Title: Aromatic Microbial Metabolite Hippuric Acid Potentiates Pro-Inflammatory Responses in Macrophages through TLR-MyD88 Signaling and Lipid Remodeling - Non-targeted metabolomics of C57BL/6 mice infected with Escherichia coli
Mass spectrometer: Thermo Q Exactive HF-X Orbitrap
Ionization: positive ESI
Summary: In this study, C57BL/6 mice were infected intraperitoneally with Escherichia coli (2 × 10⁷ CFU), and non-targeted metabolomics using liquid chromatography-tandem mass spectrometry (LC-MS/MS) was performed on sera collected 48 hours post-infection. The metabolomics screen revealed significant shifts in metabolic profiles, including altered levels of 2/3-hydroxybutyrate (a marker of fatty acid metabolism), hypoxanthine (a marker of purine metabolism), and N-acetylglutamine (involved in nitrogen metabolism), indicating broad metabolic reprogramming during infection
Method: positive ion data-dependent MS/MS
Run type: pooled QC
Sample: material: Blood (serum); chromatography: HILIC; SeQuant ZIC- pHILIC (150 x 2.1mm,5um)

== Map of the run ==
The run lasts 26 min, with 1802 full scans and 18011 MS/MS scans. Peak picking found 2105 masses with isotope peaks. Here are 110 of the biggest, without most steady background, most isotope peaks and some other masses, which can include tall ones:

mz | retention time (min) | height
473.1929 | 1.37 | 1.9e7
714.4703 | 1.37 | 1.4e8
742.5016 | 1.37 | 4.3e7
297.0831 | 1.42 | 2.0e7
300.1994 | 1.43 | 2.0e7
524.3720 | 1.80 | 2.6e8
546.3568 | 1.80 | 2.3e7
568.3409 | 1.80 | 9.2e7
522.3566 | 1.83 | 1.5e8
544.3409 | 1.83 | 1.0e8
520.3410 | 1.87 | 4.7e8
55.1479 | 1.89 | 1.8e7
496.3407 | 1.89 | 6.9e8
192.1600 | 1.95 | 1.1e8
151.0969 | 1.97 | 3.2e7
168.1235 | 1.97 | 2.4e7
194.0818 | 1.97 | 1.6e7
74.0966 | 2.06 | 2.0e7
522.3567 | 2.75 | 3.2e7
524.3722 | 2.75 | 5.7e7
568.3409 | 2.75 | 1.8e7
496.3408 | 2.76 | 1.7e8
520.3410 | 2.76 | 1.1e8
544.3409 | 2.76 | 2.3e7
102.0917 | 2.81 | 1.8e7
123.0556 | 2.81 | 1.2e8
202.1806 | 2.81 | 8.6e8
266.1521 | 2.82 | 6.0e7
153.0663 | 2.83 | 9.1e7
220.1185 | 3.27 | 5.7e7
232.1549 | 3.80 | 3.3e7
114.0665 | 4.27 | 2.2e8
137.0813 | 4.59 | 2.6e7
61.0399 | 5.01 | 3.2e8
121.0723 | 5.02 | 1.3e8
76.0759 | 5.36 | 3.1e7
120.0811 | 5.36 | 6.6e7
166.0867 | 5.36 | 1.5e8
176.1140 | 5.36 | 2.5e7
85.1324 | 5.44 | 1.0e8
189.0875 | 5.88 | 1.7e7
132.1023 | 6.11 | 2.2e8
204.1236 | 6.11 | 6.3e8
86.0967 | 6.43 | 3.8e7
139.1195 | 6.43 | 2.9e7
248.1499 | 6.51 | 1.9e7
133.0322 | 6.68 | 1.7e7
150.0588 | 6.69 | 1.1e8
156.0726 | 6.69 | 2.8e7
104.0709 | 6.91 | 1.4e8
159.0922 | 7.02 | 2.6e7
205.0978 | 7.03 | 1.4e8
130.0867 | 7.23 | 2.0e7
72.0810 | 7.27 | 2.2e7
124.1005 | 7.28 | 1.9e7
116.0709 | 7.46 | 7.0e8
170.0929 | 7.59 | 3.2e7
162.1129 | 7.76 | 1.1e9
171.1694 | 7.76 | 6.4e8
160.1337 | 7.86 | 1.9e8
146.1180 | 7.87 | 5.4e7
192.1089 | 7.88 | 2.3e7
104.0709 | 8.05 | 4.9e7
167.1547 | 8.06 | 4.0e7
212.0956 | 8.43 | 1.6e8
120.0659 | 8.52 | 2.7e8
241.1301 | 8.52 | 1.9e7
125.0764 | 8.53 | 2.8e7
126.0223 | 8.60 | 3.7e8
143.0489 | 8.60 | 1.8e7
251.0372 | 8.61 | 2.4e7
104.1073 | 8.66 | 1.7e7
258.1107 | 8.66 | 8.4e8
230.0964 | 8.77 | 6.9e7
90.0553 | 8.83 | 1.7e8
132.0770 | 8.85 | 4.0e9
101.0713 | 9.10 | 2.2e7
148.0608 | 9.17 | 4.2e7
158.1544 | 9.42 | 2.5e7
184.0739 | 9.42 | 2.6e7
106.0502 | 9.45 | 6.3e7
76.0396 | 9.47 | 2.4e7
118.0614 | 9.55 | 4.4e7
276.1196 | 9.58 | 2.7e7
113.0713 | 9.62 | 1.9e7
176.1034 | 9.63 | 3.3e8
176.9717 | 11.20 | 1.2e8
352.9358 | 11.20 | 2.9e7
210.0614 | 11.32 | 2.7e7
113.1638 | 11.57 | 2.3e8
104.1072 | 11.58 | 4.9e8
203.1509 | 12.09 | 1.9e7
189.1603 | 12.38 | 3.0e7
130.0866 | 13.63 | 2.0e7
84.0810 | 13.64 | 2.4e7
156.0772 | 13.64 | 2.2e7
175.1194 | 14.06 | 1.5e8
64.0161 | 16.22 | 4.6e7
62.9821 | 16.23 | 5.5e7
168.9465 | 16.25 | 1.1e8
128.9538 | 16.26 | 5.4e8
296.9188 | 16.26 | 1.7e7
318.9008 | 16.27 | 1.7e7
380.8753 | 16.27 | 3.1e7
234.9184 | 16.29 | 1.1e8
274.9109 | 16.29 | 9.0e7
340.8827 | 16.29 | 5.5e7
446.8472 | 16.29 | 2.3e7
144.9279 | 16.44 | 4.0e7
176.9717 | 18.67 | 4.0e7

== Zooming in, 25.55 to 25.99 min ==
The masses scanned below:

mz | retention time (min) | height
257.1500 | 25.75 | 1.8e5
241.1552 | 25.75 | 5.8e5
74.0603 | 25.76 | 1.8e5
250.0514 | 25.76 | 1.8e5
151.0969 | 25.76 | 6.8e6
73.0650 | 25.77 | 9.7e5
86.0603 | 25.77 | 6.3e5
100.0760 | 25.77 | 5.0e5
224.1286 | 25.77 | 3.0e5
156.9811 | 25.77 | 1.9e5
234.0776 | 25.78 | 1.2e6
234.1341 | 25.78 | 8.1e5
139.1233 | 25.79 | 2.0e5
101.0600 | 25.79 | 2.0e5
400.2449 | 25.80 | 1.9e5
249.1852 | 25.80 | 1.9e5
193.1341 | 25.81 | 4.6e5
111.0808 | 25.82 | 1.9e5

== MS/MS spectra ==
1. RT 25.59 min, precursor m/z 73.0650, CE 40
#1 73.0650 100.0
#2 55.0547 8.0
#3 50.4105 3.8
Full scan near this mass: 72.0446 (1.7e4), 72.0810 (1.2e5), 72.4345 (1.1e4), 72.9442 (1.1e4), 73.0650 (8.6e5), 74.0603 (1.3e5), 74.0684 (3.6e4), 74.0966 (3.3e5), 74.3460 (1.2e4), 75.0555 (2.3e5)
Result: Ion C4H9O+, likely [M+H]+ of C4H8O; structure open. Class: Organooxygen compounds. This scan alone may not settle the call.
Candidates for C4H8O [M+H]+, with the chance of each:
- 2-methylpropanal, CC(C)C=O 0.26
- Butanone, CCC(C)=O 0.14
- Butanal, CCCC=O 0.13
- other 0.47
Peak formulas, by exact mass:
- 55.0547: C4H7+ (H2O lost)
- 73.0650: C4H9O+ precursor

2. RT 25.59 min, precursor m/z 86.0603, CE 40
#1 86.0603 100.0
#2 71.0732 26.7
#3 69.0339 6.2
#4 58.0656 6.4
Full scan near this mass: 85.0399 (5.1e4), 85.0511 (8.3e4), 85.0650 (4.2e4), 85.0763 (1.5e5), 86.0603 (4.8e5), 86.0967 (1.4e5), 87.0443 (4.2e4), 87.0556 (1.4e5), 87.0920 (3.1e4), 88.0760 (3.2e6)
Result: Ion C4H8NO+, likely [M+H]+ of C4H7NO; structure open.

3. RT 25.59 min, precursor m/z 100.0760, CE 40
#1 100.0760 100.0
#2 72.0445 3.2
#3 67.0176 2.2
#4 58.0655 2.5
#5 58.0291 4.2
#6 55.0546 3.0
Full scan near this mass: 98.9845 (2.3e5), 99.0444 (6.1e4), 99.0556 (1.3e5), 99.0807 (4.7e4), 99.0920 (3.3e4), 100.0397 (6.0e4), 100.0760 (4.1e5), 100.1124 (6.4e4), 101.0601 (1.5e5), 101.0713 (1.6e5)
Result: Ion C5H10NO+, likely [M+H]+ of C5H9NO; structure open.
Candidates for C5H9NO [M+H]+, with the chance of each:
- alpha-Valerolactam, CCCC1NC1=O 0.37
- 1-propylaziridin-2-one, CCCN1CC1=O 0.06
- 2-iminopentanal, CCCC(=N)C=O 0.05
- other 0.52
Peak formulas, by exact mass:
- 55.0546: C4H7+ (CH3NO lost)
- 58.0291: C2H4NO+ (C3H6 lost)
- 58.0655: C3H8N+ (C2H2O lost)
- 72.0445: C3H6NO+ (C2H4 lost)
- 100.0760: C5H10NO+ precursor

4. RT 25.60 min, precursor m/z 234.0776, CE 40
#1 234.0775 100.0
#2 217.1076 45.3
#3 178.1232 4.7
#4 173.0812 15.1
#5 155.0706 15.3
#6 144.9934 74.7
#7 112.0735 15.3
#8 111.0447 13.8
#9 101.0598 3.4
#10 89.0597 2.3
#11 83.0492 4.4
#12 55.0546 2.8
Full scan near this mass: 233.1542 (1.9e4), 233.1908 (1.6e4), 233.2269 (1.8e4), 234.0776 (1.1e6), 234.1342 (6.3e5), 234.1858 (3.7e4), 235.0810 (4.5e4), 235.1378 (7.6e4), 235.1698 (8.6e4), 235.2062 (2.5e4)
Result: Ion C7H17NNaO4S+, likely [M+Na]+ of C7H17NO4S; structure open.
Candidates for C7H17NO4S [M+Na]+, with the chance of each:
- C[N+](C)(CCO)CCCS(=O)(=O)[O-] 0.35
- other 0.65
Peak formulas, by exact mass:
- 83.0492: C5H7O+
- 101.0598: C5H9O2+
- 111.0447: C6H7O2+
- 112.0735: C4H11NNaO+
- 144.9934: C3H6NaO3S+ (C4H11NO lost)
- 234.0775: C7H17NNaO4S+ precursor

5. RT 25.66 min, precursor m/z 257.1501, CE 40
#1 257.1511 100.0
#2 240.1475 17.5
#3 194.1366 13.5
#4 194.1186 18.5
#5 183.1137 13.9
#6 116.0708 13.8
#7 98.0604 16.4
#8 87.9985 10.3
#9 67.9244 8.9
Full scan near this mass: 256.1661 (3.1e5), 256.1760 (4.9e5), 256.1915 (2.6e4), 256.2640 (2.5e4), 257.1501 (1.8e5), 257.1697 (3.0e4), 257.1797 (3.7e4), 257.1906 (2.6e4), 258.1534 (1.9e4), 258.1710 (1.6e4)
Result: Ion formula probably C12H21N2O4+. This scan alone may not settle the call.
Candidates for C12H20N2O4 [M+H]+, with the chance of each:
- 2-amino-6-(3-prop-2-ynoxypropanoylamino)hexanoic acid, C#CCOCCC(=O)NCCCCC(N)C(=O)O 0.13
- other 0.87
Peak formulas, by exact mass:
- 98.0604: C5H8NO+
- 116.0708: C5H10NO2+
- 183.1137: C9H15N2O2+ (C3H6O2 lost)
- 194.1186: C11H16NO2+ (CH5NO2 lost)
- 240.1475: C12H20N2O3+•
- 257.1511: C12H21N2O4+ precursor

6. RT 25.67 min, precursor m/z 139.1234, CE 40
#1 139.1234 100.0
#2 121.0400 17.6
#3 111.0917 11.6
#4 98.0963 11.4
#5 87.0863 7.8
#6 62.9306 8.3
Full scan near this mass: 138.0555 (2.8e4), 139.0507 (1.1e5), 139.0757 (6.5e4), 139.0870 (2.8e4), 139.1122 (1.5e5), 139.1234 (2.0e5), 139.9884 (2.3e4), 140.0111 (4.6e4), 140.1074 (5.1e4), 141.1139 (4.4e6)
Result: Ion formula probably C8H15N2+. The spectrum may be mixed.

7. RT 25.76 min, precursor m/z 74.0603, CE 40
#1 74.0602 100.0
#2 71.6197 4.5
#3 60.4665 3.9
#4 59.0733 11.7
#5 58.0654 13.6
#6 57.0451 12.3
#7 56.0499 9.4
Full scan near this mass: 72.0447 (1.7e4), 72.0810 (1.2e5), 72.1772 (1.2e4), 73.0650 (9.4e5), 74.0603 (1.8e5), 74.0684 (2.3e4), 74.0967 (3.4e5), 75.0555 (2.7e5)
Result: Ion C3H8NO+, likely [M+H]+ of C3H7NO; structure open. The spectrum may be mixed.

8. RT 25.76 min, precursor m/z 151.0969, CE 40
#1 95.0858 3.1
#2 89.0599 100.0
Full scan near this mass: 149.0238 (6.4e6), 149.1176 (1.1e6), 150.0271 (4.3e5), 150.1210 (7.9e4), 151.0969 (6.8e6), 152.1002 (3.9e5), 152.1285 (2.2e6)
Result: Tentatively Triethylene glycol, OCCOCCOCCO or a related isomer (C6H14O4, [M+H]+).
Candidates for C6H14O4 [M+H]+, with the chance of each:
- Triethylene glycol, OCCOCCOCCO 0.46
- other 0.54
Peak formulas, by exact mass:
- 89.0599: C4H9O2+ (C2H6O2 lost)

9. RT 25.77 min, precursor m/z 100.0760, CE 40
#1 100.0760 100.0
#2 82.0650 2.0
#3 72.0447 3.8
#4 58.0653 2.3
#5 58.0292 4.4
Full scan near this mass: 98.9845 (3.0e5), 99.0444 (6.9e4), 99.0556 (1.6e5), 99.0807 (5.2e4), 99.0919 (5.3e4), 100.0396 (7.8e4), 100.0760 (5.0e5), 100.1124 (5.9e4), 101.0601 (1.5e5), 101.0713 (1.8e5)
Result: The ion is C5H10NO+.
Peak formulas, by exact mass:
- 58.0292: C2H4NO+ (C3H6 lost)
- 58.0653: C3H8N+ (C2H2O lost)
- 72.0447: C3H6NO+ (C2H4 lost)
- 82.0650: C5H8N+ (H2O lost)
- 100.0760: C5H10NO+ precursor

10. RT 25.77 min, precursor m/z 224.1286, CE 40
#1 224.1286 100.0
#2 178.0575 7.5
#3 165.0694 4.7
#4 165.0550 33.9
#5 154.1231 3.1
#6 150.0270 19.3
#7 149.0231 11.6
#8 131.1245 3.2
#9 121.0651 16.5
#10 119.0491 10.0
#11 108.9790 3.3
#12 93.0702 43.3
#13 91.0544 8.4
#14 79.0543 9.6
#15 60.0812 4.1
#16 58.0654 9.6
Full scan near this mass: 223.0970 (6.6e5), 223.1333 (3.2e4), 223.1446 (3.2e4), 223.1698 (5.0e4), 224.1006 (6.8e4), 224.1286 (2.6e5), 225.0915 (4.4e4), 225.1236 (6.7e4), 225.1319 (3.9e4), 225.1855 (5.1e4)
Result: The ion is C12H18NO3+.
Candidates for C12H18NO3 [M]+, with the chance of each:
- tyrosine betaine, C[N+](C)(C)C(Cc1ccc(O)cc1)C(=O)O 0.10
- C[N+](C)(C)CC(OC(=O)O)c1ccccc1 (in silico) 0.05
- other 0.85
Peak formulas, by exact mass:
- 58.0654: C3H8N+
- 60.0812: C3H10N+
- 79.0543: C6H7+
- 91.0544: C7H7+
- 93.0702: C7H9+
- 119.0491: C8H7O+
- 121.0651: C8H9O+
- 154.1231: C9H16NO+ (C3H2O2 lost)
- 165.0550: C9H9O3+ (C3H9N lost)
- 224.1286: C12H18NO3+ precursor

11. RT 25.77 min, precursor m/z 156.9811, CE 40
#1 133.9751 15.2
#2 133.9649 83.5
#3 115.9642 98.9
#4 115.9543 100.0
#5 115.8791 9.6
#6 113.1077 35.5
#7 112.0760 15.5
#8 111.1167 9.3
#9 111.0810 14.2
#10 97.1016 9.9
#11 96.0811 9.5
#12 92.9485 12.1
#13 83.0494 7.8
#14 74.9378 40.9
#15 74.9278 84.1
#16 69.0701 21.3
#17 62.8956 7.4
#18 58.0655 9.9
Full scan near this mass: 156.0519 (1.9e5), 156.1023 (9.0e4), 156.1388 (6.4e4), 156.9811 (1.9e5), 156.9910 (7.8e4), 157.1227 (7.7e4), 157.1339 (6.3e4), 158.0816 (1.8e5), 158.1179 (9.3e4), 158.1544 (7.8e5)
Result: No confident match or formula. The spectrum may be mixed.

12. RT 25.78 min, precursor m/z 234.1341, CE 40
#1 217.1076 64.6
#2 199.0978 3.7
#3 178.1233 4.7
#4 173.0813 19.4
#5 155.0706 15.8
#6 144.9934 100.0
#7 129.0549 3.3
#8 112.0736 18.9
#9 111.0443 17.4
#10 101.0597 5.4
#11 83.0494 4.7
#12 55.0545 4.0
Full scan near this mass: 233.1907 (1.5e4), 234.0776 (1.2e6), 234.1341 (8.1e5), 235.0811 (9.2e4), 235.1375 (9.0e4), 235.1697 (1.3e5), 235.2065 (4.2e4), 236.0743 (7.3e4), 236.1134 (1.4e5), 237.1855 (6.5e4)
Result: The ion is C10H20NO5+. The spectrum may be mixed.

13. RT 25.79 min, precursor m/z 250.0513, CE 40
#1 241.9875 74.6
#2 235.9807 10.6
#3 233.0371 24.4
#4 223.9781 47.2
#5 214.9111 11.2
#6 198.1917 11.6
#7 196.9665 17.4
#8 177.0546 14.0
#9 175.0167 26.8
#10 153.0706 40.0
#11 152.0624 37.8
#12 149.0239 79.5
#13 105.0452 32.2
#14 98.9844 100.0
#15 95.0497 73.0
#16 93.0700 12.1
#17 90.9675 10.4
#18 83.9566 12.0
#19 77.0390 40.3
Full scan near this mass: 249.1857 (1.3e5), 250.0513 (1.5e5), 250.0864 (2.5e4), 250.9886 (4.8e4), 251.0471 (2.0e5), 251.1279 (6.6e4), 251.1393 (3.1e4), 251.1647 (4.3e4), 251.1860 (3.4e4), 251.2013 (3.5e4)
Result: Ion formula probably C7H17KNO4S+. Another ion of the same compound would help confirm this.

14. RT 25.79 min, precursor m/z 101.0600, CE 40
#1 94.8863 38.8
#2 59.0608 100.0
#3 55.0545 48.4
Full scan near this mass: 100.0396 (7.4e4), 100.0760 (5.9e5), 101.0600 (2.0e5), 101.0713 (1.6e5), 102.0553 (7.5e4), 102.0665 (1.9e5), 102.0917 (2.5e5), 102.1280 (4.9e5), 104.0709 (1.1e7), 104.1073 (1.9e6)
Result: Ion C5H9O2+, likely [M+H]+ of C5H8O2; structure open.

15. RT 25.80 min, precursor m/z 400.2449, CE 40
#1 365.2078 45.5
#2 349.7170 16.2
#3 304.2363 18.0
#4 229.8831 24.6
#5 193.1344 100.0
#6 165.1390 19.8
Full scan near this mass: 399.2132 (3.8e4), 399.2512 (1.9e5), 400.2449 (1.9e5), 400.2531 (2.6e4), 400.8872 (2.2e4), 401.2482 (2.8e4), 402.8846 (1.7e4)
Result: Ion formula probably C19H34N3O6+.
Peak formulas, by exact mass:
- 165.1390: C10H17N2+
- 193.1344: C11H17N2O+
- 365.2078: C19H29N2O5+ (H2O + NH3 lost)

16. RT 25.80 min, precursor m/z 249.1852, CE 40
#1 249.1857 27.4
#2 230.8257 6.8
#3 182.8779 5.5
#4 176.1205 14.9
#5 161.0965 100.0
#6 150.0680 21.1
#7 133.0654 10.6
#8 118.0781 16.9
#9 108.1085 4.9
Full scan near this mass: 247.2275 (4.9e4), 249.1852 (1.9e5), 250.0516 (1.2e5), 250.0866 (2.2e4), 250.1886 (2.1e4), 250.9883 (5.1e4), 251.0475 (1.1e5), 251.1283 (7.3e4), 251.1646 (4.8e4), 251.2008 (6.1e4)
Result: Ion C16H25O2+, likely [M+H]+ of C16H24O2; structure open.
Peak formulas, by exact mass:
- 118.0781: C9H10+•
- 133.0654: C9H9O+
- 150.0680: C9H10O2+•
- 161.0965: C11H13O+ (C5H12O lost)
- 176.1205: C12H16O+•
- 249.1857: C16H25O2+ precursor

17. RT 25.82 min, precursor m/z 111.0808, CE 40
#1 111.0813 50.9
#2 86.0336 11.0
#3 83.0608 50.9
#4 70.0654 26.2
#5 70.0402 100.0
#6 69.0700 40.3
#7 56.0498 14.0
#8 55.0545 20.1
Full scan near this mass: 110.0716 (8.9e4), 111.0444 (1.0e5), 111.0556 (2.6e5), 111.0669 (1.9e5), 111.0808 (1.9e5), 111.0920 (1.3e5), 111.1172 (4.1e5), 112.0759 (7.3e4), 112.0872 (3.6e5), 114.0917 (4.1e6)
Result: Neutral losses: C2H2O to 69.0700. Low-mass fragments fit 83.0608 C4H7N2+, 70.0654 C4H8N+, 70.0402 C2H4N3+, 69.0700 C5H9+, 56.0498 C3H6N+, 55.0545 C4H7+. Often a marker: 70.0654 (proline immonium); isomers are possible. The spectrum may be mixed.

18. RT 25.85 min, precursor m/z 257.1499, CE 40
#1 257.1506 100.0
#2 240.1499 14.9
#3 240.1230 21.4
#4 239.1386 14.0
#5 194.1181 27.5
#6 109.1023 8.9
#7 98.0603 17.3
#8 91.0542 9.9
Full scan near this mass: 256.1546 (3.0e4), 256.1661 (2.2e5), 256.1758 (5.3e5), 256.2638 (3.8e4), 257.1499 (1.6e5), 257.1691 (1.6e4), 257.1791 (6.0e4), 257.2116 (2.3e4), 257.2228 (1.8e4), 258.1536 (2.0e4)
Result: Ion formula probably C12H21N2O4+.
Candidates for C12H20N2O4 [M+H]+, with the chance of each:
- CC1CCC(NC(CO)CCC(N)=O)C(=O)C1=O 0.14
- other 0.86
Peak formulas, by exact mass:
- 91.0542: C7H7+
- 98.0603: C5H8NO+
- 109.1023: C8H13+
- 194.1181: C11H16NO2+ (CH5NO2 lost)
- 240.1230: C12H18NO4+ (NH3 lost)
- 257.1506: C12H21N2O4+ precursor

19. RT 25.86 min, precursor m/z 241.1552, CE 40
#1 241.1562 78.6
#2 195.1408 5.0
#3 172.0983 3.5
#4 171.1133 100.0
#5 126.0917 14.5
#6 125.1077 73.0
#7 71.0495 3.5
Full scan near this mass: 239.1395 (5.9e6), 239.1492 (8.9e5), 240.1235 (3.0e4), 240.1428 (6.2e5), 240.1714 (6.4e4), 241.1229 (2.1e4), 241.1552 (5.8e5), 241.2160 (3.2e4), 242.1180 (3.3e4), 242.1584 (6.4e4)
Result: The ion is C12H21N2O3+.
Peak formulas, by exact mass:
- 125.1077: C7H13N2+
- 126.0917: C7H12NO+
- 171.1133: C8H15N2O2+ (C4H6O lost)
- 241.1562: C12H21N2O3+ precursor

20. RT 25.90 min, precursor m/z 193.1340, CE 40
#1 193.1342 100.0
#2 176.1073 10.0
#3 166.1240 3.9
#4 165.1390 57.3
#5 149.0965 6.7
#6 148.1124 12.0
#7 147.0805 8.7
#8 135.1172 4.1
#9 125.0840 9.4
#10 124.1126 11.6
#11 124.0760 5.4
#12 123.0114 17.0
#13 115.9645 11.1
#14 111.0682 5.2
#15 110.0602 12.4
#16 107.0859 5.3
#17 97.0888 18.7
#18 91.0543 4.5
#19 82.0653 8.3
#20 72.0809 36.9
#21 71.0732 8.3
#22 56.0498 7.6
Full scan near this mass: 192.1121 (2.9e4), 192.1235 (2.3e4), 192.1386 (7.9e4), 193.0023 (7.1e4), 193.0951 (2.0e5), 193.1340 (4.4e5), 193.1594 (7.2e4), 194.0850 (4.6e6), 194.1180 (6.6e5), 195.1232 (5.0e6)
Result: The ion is C11H17N2O+.
Peak formulas, by exact mass:
- 56.0498: C3H6N+
- 72.0809: C4H10N+
- 82.0653: C5H8N+
- 91.0543: C7H7+
- 107.0859: C8H11+ (C3H6N2O lost)
- 110.0602: C6H8NO+ (C5H9N lost)
- 124.0760: C7H10NO+ (C4H7N lost)
- 124.1126: C8H14N+ (C3H3NO lost)
- 135.1172: C10H15+ (CH2N2O lost)
- 147.0805: C10H11O+ (CH6N2 lost)
- 148.1124: C10H14N+ (CH3NO lost)
- 149.0965: C10H13O+ (CH4N2 lost)
- 165.1390: C10H17N2+ (CO lost)
- 166.1240: C10H16NO+ (HCN lost)
- 176.1073: C11H14NO+ (NH3 lost)
- 193.1342: C11H17N2O+ precursor

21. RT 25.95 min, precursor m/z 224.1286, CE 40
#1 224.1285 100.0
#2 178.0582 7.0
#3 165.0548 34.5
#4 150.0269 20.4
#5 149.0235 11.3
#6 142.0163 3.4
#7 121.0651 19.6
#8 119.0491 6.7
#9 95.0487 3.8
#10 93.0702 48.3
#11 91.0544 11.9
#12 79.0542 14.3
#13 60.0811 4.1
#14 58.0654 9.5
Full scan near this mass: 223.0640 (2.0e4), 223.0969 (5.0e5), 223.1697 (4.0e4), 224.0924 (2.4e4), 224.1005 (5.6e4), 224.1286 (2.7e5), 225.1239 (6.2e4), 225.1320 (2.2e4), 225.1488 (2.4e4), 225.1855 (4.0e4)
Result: The ion is C12H18NO3+.
Candidates for C12H18NO3 [M]+, with the chance of each:
- tyrosine betaine, C[N+](C)(C)C(Cc1ccc(O)cc1)C(=O)O 0.10
- C[N+](C)(C)CC(OC(=O)O)c1ccccc1 (in silico) 0.05
- other 0.85
Peak formulas, by exact mass:
- 58.0654: C3H8N+
- 60.0811: C3H10N+
- 79.0542: C6H7+
- 91.0544: C7H7+
- 93.0702: C7H9+
- 95.0487: C6H7O+
- 119.0491: C8H7O+
- 121.0651: C8H9O+
- 165.0548: C9H9O3+ (C3H9N lost)
- 224.1285: C12H18NO3+ precursor

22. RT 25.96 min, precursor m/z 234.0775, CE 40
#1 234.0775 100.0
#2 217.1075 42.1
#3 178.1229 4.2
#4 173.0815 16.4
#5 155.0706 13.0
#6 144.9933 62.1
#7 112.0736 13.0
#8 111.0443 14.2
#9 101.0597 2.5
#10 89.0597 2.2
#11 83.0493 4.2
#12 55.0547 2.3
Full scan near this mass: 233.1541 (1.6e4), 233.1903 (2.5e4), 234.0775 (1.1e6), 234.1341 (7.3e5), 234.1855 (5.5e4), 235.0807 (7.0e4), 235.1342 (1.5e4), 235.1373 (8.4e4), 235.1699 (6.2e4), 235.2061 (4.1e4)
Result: Ion C7H17NNaO4S+, likely [M+Na]+ of C7H17NO4S; structure open.
Candidates for C7H17NO4S [M+Na]+, with the chance of each:
- C[N+](C)(CCO)CCCS(=O)(=O)[O-] 0.35
- other 0.65
Peak formulas, by exact mass:
- 83.0493: C5H7O+
- 111.0443: C6H7O2+
- 112.0736: C4H11NNaO+
- 144.9933: C3H6NaO3S+ (C4H11NO lost)
- 234.0775: C7H17NNaO4S+ precursor

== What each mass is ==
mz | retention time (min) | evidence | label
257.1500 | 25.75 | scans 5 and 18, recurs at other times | tentatively C12H21N2O4+ (perhaps background, or a peak's tail)
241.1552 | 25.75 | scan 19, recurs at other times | C12H21N2O3+ (perhaps background, or a peak's tail)
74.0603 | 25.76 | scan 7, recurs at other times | probably C3H7NO [M+H]+ (the spectrum may be mixed) (perhaps background, or a peak's tail)
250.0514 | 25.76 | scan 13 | tentatively C7H17KNO4S+
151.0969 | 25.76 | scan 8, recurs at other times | tentatively Triethylene glycol or an isomer, C6H14O4 [M+H]+, usually a lab contaminant (perhaps background, or a peak's tail)
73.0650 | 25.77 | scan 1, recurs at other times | probably C4H8O [M+H]+ (perhaps background, or a peak's tail)
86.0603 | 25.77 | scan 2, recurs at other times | probably C4H7NO [M+H]+ (perhaps background, or a peak's tail)
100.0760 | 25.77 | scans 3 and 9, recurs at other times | probably C5H9NO [M+H]+ (perhaps background, or a peak's tail)
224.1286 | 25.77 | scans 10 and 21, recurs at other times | C12H18NO3+ (perhaps background, or a peak's tail)
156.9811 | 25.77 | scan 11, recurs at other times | unknown (perhaps background, or a peak's tail)
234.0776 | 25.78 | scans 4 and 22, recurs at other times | probably C7H17NO4S [M+Na]+ (perhaps background, or a peak's tail)
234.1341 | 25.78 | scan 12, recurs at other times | probably C10H20NO5+ (the spectrum may be mixed) (perhaps background, or a peak's tail)
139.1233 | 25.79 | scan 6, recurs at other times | tentatively C8H15N2+ (the spectrum may be mixed) (perhaps background, or a peak's tail)
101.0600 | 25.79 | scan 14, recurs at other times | probably C5H8O2 [M+H]+ (perhaps background, or a peak's tail)
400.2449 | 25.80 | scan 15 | tentatively C19H34N3O6+
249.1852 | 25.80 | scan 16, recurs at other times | probably C16H24O2 [M+H]+ (perhaps background, or a peak's tail)
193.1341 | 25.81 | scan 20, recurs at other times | C11H17N2O+ (perhaps background, or a peak's tail)
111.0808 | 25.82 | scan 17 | unknown